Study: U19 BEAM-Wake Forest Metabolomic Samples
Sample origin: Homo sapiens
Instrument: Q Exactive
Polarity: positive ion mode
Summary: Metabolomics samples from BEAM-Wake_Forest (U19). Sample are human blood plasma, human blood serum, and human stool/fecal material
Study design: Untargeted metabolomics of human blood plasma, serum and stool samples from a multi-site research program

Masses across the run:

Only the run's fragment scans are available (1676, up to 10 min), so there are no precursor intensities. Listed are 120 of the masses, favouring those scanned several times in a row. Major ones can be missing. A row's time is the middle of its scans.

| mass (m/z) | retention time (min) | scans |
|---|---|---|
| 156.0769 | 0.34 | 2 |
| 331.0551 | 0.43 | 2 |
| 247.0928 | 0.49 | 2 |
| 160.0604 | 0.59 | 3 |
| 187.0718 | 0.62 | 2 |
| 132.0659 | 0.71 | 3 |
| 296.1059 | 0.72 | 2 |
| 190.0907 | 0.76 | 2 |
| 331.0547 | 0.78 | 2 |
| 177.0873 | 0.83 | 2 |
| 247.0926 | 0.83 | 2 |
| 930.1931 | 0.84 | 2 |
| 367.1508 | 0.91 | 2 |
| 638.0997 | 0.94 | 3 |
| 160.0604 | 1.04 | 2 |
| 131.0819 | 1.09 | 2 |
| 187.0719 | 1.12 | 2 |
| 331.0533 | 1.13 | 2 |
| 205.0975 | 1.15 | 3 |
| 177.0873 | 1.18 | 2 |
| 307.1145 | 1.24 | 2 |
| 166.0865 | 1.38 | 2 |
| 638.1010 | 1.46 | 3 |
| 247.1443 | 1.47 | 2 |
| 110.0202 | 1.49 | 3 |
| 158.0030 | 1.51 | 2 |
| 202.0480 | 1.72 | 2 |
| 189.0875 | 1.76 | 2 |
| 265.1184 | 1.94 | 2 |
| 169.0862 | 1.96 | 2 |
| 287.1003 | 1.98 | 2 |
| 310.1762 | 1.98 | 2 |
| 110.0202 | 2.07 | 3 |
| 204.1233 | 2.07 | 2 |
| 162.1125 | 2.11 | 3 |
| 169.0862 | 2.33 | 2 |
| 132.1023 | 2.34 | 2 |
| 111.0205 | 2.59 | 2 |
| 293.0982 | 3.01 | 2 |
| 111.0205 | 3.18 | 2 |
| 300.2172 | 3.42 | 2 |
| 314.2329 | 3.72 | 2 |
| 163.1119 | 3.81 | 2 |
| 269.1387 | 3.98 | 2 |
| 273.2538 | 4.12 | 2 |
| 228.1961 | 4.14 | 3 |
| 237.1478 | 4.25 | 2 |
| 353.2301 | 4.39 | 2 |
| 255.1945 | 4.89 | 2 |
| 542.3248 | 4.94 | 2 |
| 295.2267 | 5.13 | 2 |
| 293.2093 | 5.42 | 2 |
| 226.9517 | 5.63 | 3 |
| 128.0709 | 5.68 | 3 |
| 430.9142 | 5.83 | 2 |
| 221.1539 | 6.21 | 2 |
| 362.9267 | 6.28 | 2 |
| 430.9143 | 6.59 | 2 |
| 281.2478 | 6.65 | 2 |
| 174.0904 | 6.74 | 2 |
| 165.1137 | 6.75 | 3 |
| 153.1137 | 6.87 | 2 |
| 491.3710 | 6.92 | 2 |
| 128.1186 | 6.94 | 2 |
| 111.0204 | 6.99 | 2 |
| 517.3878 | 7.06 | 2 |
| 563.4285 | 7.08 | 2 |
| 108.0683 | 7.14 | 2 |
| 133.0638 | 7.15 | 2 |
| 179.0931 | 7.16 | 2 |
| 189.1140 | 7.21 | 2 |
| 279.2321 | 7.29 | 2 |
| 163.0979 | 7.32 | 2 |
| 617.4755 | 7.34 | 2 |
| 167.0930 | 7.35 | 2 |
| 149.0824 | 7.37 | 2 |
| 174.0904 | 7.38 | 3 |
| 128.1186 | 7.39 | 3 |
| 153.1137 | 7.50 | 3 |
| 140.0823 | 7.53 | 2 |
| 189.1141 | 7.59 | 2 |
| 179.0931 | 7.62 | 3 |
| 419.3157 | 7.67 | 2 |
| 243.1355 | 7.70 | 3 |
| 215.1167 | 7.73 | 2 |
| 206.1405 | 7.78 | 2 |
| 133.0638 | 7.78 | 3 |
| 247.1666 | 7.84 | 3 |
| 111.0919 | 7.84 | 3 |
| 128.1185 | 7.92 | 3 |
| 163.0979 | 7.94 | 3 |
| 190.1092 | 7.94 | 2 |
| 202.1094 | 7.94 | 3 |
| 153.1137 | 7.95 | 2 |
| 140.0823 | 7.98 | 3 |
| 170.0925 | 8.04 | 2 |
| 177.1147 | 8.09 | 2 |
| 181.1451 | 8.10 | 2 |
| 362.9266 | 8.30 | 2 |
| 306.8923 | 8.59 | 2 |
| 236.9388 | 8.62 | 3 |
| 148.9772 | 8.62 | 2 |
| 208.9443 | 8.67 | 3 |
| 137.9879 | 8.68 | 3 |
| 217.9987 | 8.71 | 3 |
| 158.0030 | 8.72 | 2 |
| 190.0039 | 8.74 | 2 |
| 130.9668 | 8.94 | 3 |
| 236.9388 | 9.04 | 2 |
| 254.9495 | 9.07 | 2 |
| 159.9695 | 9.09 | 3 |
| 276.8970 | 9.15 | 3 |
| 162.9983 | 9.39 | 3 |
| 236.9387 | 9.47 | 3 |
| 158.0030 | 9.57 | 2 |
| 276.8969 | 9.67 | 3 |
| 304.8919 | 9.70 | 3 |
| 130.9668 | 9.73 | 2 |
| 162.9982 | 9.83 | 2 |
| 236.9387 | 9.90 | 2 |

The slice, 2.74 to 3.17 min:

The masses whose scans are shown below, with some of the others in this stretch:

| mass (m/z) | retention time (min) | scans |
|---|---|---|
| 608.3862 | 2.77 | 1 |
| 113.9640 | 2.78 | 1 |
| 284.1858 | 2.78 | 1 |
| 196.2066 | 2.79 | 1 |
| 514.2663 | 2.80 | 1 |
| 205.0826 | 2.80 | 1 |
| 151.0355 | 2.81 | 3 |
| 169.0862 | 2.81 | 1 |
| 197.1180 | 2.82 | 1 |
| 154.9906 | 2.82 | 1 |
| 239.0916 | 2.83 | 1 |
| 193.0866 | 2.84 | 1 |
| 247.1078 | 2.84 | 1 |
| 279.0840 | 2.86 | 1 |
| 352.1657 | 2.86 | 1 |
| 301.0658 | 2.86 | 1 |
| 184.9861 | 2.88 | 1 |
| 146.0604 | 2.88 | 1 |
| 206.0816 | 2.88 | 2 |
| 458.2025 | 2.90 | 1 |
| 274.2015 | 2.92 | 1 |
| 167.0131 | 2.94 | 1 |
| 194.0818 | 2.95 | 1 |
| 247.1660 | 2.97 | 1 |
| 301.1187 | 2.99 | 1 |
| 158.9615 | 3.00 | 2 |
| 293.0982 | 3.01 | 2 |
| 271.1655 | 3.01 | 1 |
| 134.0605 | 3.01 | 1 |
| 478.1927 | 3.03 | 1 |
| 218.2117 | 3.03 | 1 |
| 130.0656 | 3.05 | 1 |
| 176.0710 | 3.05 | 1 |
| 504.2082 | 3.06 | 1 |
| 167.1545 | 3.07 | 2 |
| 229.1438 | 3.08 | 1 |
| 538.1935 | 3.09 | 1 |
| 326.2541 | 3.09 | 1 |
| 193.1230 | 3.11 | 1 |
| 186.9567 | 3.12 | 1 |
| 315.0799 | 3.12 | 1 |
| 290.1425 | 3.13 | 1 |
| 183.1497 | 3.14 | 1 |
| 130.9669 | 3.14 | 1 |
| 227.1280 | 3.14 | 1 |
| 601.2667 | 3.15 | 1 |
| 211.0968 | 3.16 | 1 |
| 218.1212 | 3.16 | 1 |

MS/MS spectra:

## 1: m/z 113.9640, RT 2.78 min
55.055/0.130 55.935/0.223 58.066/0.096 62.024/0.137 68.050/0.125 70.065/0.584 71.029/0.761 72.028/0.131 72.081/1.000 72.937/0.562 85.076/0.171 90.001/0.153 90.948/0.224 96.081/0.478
Probably not a sample metabolite as such: iron adduct ion, FeC2H4NO+. A better scan would help confirm this.

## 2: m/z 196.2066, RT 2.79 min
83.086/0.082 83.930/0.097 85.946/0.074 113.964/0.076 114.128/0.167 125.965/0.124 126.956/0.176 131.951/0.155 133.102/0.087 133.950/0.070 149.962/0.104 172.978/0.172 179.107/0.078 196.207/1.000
Ion formula probably C13H26N+. A better scan would help confirm this.

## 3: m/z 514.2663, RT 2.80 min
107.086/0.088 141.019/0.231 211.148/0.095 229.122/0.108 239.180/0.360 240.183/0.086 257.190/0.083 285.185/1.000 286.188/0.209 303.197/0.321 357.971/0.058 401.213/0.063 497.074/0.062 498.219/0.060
Likely formula C25H36O10 ([M+NH4]+, ion C25H40NO10+).
Fragment ions: 107.086: C8H11+; 141.019: C6H5O4+; 211.148: C16H19+; 229.122: C15H17O2+; 239.180: C18H23+; 257.190: C18H25O+; 285.185: C19H25O2+; 303.197: C19H27O3+

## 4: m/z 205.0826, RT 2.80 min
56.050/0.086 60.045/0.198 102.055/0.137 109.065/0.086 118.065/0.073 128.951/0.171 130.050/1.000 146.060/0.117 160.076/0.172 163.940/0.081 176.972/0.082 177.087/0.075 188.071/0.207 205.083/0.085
Ion formula probably C7H13N2O5+. The call may need more than this one scan.
Fragment ions: 56.050: C3H6N+; 60.045: C2H6NO+; 102.055: C4H8NO2+; 130.050: C5H8NO3+; 177.087: C6H13N2O4+; 205.083: C7H13N2O5+ (precursor)
Chance of each structure for C7H12N2O5 [M+H]+: O=CN(CCNCC(=O)O)CC(=O)O (in silico) (11%); glycyl-glutamate, NCC(=O)NC(CCC(=O)O)C(=O)O (6%); something else (83%)

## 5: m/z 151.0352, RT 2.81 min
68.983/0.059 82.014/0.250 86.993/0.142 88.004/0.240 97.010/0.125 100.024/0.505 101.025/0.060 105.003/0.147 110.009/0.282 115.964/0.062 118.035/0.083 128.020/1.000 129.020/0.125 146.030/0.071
Probably not a sample metabolite as such: magnesium adduct ion, MgC5H7N2O2+.

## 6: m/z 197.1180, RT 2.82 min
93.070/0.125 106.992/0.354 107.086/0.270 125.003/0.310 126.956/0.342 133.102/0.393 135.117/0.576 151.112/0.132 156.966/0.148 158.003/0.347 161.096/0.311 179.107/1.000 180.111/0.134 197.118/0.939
Likely Loliolide, CC1(C)CC(O)CC2(C)OC(=O)C=C12 (C11H16O3, [M+H]+).
Fragment ions: 93.070: C7H9+; 107.086: C8H11+; 133.102: C10H13+; 135.117: C10H15+; 151.112: C10H15O+; 161.096: C11H13O+; 179.107: C11H15O2+; 197.118: C11H17O3+ (precursor)
Chance of each structure for C11H16O3 [M+H]+: Loliolide, CC1(C)CC(O)CC2(C)OC(=O)C=C12 (71%); 8-hydroxy-5,5-dimethyl-4-oxatricyclo[5.2.1.02,6]decan-3-one, CC1(C)OC(=O)C2C3CC(O)C(C3)C21 (4%); something else (25%)

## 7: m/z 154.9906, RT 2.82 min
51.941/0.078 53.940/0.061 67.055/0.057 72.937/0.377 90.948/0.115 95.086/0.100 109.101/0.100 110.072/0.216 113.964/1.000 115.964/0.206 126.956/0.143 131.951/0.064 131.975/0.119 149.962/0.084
Reads as inorganic or metal-containing ion.

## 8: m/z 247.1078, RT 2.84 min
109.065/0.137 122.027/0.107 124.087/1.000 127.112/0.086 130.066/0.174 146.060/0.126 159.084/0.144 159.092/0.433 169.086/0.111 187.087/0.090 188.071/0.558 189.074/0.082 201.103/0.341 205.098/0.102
Likely formula C13H14N2O3 ([M+H]+, ion C13H15N2O3+). Class: Carboxylic acids and derivatives.
Fragment ions: 109.065: C7H9O+; 130.066: C9H8N+; 146.060: C9H8NO+; 159.092: C10H11N2+; 169.086: C9H13O3+; 187.087: C11H11N2O+; 188.071: C11H10NO2+; 201.103: C12H13N2O+; 205.098: C11H13N2O2+
Chance of each structure for C13H14N2O3 [M+H]+: N-Acetyltryptophan, CC(=O)NC(Cc1c[nH]c2ccccc12)C(=O)O (39%); CC(=O)C(=O)NCCc1c[nH]c2ccc(O)cc12 (in silico) (3%); something else (58%)

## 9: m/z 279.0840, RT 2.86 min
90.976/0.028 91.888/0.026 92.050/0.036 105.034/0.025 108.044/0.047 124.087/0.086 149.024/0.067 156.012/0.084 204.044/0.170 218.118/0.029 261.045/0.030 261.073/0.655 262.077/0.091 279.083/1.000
Ion formula probably C12H16NaO6+.
Fragment ions: 149.024: C8H5O3+; 261.073: C12H14NaO5+; 279.083: C12H16NaO6+ (precursor)

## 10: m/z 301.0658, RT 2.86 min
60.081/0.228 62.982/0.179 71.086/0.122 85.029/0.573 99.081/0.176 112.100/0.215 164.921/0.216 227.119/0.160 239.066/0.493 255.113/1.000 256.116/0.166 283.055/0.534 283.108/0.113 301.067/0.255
Mass differences fit H2O to 283.055. Fragments with one fitting formula: 99.081 C6H11O+, 85.029 C4H5O2+, 71.086 C5H11+, 60.081 C3H10N+.

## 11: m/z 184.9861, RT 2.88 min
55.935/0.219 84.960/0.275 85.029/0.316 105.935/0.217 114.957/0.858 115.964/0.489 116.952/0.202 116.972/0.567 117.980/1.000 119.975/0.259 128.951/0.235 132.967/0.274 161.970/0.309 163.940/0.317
Reads as inorganic or metal-containing ion.

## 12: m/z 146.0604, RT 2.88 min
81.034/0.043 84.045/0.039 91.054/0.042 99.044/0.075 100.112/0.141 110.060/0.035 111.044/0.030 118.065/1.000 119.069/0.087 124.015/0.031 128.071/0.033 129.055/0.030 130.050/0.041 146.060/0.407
The ion is C9H8NO+. A better scan would help confirm this.
Fragment ions: 81.034: C5H5O+; 91.054: C7H7+; 118.065: C8H8N+; 146.060: C9H8NO+ (precursor)

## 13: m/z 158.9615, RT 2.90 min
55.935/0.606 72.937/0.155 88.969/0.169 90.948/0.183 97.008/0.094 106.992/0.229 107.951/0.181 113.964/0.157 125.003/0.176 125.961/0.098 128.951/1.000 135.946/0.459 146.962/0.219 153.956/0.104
Reads as salt cluster ion.

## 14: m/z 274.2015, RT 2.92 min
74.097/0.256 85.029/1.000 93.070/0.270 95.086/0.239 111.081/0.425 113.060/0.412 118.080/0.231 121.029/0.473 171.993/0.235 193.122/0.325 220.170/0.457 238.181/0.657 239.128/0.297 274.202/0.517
Ion formula probably C14H28NO4+.
Fragment ions: 74.097: C4H12N+; 85.029: C4H5O2+; 93.070: C7H9+; 95.086: C7H11+; 111.081: C7H11O+; 113.060: C6H9O2+; 121.029: C7H5O2+; 193.122: C12H17O2+; 220.170: C14H22NO+; 238.181: C14H24NO2+; 274.202: C14H28NO4+ (precursor)

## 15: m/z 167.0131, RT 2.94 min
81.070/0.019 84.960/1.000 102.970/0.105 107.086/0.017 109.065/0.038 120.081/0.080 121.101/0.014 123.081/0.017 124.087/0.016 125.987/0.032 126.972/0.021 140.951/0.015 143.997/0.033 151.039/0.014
Probably not a sample metabolite as such: calcium adduct ion, CaC5H7N2O2+.

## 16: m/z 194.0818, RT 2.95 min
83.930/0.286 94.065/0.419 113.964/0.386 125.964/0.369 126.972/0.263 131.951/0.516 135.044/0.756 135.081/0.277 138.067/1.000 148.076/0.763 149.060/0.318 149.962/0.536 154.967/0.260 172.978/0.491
Likely formula C10H11NO3 ([M+H]+, ion C10H12NO3+).

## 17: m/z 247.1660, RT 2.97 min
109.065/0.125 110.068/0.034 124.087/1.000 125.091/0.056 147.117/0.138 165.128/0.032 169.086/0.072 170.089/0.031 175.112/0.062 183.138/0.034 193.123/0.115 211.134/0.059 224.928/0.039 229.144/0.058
Ion formula probably C12H19N6+. A better scan would help confirm this.
Fragment ions: 124.087: C6H10N3+

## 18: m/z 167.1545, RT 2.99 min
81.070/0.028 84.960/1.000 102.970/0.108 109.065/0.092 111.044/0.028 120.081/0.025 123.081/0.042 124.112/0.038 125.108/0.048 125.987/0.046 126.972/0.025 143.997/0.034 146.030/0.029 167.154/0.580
Ion formula probably C10H19N2+. The call may need more than this one scan. Some main peaks are unassigned, so the spectrum may be mixed.

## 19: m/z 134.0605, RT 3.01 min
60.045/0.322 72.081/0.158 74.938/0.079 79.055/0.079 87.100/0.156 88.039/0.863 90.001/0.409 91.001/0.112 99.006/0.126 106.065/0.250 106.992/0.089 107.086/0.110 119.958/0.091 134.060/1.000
Likely formula C8H7NO ([M+H]+, ion C8H8NO+). Some main peaks are unassigned, so the spectrum may be mixed.

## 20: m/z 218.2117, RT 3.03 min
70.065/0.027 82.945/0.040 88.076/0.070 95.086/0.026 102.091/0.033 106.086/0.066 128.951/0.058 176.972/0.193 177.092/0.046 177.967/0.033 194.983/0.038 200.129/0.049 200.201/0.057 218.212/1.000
The ion is C12H28NO2+.

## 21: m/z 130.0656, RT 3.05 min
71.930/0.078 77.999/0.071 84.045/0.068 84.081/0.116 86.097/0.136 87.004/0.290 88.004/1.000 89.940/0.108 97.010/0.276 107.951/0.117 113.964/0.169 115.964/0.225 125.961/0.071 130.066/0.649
The ion is C9H8N+. Possibly formed in the source. Some main peaks are unassigned, so the spectrum may be mixed.

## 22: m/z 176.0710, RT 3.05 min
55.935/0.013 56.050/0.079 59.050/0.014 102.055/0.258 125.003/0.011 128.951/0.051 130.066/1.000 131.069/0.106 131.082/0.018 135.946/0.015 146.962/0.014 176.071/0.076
Likely Indole-3-acetic acid, O=C(O)Cc1c[nH]c2ccccc12 (C10H9NO2, [M+H]+). Class: Indoles and derivatives.
Fragment ions: 56.050: C3H6N+; 130.066: C9H8N+ indolylmethyl (quinolinium); 176.071: C10H10NO2+ (precursor)
Chance of each structure for C10H9NO2 [M+H]+: Indole-3-acetic acid, O=C(O)Cc1c[nH]c2ccccc12 (74%); something else (26%)

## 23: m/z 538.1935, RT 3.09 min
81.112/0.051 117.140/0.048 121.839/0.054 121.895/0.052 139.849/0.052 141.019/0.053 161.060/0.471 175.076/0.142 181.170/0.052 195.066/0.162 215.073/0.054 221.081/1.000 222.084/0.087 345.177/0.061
Ion formula probably C25H32NO12+.
Fragment ions: 141.019: C6H5O4+; 161.060: C10H9O2+; 175.076: C11H11O2+; 195.066: C10H11O4+; 221.081: C12H13O4+

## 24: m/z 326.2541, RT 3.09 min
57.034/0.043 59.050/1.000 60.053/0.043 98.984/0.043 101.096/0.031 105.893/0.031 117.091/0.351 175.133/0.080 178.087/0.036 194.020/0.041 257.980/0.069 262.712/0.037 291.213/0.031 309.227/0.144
[M+NH4]+ of C15H32O6; best candidate, uncertain: PPG (5), CC(O)COC(C)COC(C)COC(C)COC(C)CO. Class: Organooxygen compounds.
Fragment ions: 57.034: C3H5O+; 59.050: C3H7O+; 117.091: C6H13O2+; 175.133: C9H19O3+; 309.227: C15H33O6+
Chance of each structure for C15H32O6 [M+NH4]+: PPG (5), CC(O)COC(C)COC(C)COC(C)COC(C)CO (69%); OCCCOCCCOCCCOCCCOCCCO (9%); CC(O)COCC(C)OC(C)COCC(C)OC(C)CO (3%); something else (19%)

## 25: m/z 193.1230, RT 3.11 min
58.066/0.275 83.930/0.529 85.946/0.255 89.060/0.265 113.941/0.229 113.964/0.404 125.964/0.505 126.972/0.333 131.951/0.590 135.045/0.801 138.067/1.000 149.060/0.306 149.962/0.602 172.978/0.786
Ion formula probably C12H17O2+. A better scan would help confirm this. Some main peaks are unassigned, so the spectrum may be mixed.

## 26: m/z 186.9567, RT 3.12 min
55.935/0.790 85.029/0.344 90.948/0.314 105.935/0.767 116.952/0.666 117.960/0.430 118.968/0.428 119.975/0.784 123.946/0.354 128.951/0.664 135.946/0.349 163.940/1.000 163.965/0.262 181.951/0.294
Reads as inorganic or metal-containing ion.

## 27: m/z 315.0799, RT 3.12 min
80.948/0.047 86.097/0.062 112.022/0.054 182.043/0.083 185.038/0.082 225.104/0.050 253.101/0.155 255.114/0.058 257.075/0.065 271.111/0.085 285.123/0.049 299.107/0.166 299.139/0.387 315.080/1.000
Ion formula probably C10H16N2NaO8+. A better scan would help confirm this.

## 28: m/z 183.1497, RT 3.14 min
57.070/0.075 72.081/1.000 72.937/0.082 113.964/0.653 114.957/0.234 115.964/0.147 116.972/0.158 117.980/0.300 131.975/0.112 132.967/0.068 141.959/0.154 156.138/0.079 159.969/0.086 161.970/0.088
Likely formula C10H18N2O ([M+H]+, ion C10H19N2O+). Some main peaks are unassigned, so the spectrum may be mixed.

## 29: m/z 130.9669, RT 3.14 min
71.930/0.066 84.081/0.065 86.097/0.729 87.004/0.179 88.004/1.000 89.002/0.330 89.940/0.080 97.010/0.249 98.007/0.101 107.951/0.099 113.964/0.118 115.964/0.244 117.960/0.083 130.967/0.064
Unknown.

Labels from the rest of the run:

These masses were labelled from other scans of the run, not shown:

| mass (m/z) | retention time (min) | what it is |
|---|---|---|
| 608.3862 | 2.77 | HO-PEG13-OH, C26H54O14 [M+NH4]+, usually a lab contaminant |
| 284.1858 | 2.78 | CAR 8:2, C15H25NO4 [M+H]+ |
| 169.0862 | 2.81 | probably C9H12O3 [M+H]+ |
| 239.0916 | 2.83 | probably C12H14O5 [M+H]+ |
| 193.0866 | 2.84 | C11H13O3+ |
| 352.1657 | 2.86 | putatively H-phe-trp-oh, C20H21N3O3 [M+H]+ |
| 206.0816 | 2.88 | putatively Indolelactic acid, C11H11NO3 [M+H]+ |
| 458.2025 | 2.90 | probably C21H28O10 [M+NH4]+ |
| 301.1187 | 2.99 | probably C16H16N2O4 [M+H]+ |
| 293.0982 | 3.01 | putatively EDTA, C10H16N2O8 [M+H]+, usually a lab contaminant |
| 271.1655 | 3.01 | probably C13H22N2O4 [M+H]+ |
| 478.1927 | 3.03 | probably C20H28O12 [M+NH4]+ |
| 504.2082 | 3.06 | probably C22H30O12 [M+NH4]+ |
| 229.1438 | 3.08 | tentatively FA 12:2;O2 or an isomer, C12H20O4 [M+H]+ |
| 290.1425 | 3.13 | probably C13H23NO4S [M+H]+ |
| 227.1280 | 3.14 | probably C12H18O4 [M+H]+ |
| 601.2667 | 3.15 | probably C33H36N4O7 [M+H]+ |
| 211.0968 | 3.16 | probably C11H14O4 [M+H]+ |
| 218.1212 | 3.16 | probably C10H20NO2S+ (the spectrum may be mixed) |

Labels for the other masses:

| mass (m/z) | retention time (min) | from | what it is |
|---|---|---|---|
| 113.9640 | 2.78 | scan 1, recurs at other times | probably an iron adduct ion (perhaps background, or a peak's tail) |
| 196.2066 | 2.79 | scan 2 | tentatively C13H26N+ |
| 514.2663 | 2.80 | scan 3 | probably C25H36O10 [M+NH4]+ |
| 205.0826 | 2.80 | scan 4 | tentatively C7H13N2O5+ |
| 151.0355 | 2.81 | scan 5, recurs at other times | probably a magnesium adduct ion (perhaps background, or a peak's tail) |
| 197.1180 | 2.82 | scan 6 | likely Loliolide, C11H16O3 [M+H]+ |
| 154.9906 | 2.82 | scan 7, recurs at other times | probably an inorganic or metal-containing ion (perhaps background, or a peak's tail) |
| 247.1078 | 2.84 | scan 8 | probably C13H14N2O3 [M+H]+ |
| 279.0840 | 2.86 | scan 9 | tentatively C12H16NaO6+ |
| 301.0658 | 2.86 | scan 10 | unknown |
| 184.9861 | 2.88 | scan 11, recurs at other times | probably an inorganic or metal-containing ion (perhaps background, or a peak's tail) |
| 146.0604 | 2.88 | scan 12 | probably C9H8NO+ |
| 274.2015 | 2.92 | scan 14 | tentatively C14H28NO4+ |
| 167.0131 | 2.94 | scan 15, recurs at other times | probably a calcium adduct ion (perhaps background, or a peak's tail) |
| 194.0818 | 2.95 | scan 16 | probably C10H11NO3 [M+H]+ |
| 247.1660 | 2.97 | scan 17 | tentatively C12H19N6+ |
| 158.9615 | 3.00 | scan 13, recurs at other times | probably a salt cluster ion (perhaps background, or a peak's tail) |
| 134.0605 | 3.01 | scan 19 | probably C8H7NO [M+H]+ (the spectrum may be mixed) |
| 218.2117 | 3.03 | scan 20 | probably C12H28NO2+ |
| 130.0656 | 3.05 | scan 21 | probably C9H8N+ (the spectrum may be mixed) |
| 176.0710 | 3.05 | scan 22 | likely Indole-3-acetic acid, C10H9NO2 [M+H]+ |
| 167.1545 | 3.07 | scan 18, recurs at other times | tentatively C10H19N2+ (the spectrum may be mixed) (perhaps background, or a peak's tail) |
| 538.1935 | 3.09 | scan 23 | tentatively C25H32NO12+ |
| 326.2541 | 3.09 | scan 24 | tentatively PPG (5), C15H32O6 [M+NH4]+, usually a lab contaminant |
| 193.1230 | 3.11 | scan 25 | tentatively C12H17O2+ (the spectrum may be mixed) |
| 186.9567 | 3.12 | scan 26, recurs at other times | probably an inorganic or metal-containing ion (perhaps background, or a peak's tail) |
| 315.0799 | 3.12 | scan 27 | tentatively C10H16N2NaO8+ |
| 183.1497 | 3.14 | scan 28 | probably C10H18N2O [M+H]+ (the spectrum may be mixed) |
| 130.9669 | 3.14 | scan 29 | unknown |